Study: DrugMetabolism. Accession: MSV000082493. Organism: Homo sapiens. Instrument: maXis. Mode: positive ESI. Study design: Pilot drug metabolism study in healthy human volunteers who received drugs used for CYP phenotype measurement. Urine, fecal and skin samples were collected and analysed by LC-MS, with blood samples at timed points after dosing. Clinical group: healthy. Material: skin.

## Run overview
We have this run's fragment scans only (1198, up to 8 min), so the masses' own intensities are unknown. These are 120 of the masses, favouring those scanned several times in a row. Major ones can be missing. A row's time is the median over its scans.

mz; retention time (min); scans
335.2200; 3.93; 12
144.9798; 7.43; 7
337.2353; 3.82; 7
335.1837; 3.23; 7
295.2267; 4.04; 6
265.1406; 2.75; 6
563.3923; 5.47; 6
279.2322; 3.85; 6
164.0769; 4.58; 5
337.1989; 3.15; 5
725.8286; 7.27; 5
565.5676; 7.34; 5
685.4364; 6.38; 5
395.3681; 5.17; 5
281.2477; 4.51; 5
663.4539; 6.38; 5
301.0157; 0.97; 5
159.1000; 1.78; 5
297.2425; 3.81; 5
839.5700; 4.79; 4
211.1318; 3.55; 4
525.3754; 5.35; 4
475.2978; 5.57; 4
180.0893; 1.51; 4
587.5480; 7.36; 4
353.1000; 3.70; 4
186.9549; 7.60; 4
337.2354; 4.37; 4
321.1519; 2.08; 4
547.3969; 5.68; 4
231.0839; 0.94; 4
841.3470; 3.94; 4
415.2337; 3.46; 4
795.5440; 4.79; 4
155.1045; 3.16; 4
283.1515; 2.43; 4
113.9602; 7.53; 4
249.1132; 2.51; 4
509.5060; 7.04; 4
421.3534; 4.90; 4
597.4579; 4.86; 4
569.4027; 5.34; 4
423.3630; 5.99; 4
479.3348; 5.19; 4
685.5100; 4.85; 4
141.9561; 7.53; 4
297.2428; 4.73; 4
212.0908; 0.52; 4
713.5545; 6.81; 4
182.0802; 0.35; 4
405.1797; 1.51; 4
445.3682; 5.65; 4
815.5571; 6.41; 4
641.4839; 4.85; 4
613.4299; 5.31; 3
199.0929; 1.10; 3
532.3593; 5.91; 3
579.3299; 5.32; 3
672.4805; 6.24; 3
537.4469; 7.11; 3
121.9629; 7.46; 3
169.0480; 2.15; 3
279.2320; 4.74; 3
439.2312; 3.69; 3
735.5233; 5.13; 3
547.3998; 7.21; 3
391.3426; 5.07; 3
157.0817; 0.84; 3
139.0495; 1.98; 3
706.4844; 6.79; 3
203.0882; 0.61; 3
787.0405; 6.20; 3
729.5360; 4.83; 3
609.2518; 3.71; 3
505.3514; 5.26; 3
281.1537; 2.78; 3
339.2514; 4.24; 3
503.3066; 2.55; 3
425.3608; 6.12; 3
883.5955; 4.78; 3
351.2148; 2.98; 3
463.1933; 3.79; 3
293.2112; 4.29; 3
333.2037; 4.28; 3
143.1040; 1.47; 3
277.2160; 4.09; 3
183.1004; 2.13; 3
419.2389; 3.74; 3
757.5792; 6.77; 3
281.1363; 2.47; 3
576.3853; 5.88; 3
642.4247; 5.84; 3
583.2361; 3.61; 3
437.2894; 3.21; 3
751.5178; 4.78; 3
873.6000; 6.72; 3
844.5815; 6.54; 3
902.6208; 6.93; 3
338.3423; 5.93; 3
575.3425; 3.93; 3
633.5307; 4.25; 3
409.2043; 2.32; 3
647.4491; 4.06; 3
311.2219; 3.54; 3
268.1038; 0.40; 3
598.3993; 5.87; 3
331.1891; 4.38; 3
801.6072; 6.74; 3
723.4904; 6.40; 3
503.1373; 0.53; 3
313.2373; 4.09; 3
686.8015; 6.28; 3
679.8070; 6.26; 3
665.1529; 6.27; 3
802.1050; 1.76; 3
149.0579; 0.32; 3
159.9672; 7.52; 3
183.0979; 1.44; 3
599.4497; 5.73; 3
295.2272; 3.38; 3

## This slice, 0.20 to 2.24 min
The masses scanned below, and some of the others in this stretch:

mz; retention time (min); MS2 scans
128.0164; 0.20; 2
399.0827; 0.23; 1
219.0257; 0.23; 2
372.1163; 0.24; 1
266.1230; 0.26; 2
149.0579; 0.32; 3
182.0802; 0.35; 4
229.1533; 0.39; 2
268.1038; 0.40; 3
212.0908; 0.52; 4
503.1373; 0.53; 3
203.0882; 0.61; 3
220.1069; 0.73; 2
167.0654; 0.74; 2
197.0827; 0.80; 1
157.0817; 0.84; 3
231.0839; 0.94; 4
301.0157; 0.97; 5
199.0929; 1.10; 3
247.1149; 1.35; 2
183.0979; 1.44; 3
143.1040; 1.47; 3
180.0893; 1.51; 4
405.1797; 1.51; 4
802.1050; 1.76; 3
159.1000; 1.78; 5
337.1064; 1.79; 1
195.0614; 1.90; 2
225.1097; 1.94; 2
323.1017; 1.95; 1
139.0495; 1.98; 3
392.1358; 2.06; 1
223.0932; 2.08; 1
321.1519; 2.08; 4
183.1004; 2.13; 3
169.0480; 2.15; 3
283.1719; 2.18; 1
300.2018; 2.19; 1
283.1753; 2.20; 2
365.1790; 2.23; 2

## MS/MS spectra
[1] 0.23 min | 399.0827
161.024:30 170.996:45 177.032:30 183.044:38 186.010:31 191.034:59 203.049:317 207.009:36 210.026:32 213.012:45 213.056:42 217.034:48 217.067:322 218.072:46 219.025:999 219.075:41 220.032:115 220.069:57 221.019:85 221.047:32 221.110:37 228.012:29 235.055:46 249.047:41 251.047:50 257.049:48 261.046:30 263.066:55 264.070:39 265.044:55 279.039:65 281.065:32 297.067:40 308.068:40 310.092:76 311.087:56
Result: Candidate ion formulas, none certain: C19H15N2O8+, score 0.09. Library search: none.

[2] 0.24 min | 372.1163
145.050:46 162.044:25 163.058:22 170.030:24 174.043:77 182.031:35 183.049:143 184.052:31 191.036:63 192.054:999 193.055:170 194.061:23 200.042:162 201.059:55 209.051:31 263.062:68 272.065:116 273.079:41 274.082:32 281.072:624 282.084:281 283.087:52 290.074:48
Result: Precursor loses C6H12O6 to 192.054. No confident formula. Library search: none.

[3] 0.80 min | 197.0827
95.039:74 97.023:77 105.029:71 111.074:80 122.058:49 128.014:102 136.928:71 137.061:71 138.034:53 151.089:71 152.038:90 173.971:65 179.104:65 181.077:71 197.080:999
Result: Ion formula probably C10H13O4+. Possibly formed in the source.

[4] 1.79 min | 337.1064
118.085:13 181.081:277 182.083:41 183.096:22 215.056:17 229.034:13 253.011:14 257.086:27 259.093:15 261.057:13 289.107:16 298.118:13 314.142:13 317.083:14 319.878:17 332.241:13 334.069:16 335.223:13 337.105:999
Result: Ion formula probably C18H18NaO5+. Another ion of the same compound would help confirm this.

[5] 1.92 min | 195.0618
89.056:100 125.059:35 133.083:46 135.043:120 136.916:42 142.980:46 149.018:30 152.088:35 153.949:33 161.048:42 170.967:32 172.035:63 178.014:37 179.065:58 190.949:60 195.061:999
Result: Ion formula probably C8H12NaO4+. This scan alone may not settle the call.

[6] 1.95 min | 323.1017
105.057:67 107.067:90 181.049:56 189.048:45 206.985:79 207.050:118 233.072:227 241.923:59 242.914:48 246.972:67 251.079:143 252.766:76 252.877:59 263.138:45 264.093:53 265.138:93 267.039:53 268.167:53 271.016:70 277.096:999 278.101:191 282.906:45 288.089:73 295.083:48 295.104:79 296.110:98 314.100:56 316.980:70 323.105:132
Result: Precursor loses CH2O2 to 277.096. No confident formula. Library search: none.

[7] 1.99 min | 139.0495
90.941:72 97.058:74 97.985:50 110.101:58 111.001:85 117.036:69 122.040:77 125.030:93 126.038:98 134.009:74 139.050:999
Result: Ion formula probably C6H7N2O2+. This scan alone may not settle the call.

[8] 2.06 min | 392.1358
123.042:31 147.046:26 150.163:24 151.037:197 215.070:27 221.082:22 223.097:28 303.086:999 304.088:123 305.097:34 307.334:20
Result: Ion formula probably C19H22NO8+.
Peak assignments: 151.037 C8H7O3+ | 303.086 C16H15O6+

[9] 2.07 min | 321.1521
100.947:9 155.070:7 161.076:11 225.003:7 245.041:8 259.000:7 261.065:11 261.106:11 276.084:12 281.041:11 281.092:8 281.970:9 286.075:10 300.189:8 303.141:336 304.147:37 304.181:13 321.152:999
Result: Precursor loses H2O to 303.141. No confident formula. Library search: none.

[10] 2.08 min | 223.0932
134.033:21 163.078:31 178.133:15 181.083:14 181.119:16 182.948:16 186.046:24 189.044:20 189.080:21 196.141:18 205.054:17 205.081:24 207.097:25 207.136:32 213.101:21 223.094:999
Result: Composition C10H16NaO4+; not identified further. This scan alone may not settle the call.

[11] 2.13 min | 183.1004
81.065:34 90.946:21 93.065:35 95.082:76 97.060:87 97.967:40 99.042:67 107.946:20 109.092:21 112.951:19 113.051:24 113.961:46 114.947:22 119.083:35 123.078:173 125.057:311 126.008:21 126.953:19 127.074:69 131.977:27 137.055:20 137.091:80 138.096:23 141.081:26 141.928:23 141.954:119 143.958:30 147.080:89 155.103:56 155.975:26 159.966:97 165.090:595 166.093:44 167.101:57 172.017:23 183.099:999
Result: Ion formula probably C10H15O3+.
Peak assignments: 123.078 C8H11O+ | 127.074 C7H11O2+ | 147.080 C10H11O+ | 165.090 C10H13O2+ | 183.099 precursor

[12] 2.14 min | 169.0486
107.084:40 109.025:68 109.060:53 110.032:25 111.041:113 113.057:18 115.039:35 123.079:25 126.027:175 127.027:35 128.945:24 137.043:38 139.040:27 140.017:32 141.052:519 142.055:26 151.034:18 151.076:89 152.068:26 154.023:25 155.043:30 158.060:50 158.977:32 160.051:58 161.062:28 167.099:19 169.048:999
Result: C8H9O4+; most likely C8H8O4 as [M+H]+. No structure assigned.

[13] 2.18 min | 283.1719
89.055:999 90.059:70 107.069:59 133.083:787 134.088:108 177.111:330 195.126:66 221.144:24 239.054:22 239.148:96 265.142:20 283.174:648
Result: Composition C12H27O7+; not identified further. This scan alone may not settle the call. Some main peaks are unassigned, so the spectrum may be mixed.

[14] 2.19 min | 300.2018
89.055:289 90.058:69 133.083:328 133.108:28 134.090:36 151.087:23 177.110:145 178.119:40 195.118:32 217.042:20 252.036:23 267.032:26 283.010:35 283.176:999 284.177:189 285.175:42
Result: Ion formula probably C12H30NO7+. Another ion of the same compound would help confirm this.
Peak assignments: 283.176 C12H27O7+

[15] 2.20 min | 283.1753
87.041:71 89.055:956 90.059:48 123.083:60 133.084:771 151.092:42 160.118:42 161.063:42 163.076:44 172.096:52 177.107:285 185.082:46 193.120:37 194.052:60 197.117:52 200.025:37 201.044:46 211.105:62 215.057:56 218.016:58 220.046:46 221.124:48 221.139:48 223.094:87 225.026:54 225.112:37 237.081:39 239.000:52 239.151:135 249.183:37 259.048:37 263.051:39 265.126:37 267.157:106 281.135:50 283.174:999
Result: Composition C12H27O7+; not identified further. This scan alone may not settle the call. Some main peaks are unassigned, so the spectrum may be mixed.

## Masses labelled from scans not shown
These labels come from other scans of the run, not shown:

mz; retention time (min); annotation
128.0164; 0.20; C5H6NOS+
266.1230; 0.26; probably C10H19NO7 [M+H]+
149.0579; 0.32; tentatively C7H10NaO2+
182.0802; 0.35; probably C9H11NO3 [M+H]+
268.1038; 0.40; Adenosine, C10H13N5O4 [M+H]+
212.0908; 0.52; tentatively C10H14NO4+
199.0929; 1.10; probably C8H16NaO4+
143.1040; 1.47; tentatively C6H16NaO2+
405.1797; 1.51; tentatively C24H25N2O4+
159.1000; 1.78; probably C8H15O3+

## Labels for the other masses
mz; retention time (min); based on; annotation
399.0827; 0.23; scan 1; not assigned
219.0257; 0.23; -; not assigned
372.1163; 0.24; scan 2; not assigned
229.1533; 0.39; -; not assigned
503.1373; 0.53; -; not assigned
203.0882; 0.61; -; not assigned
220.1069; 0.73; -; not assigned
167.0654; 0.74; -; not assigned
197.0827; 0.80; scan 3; tentatively C10H13O4+
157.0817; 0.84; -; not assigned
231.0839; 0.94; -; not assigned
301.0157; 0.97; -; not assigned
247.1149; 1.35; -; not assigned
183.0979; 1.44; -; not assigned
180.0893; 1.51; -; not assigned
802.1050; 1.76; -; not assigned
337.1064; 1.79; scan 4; tentatively C18H18NaO5+
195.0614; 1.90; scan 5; tentatively C8H12NaO4+
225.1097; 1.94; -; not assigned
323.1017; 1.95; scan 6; not assigned
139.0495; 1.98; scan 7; tentatively C6H7N2O2+
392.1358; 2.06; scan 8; tentatively C19H22NO8+
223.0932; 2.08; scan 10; probably C10H16NaO4+
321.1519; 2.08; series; likely a PEG-type polymer or detergent, one of a series with steps of C2H4O
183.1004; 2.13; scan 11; tentatively C10H15O3+
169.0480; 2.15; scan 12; probably C8H8O4 [M+H]+
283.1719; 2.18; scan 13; probably C12H27O7+ (the spectrum may be mixed)
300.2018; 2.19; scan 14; tentatively C12H30NO7+
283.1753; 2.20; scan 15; probably C12H27O7+ (the spectrum may be mixed), in a PEG-type series, so probably a contaminant
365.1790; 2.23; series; likely a PEG-type polymer or detergent, one of a series with steps of C2H4O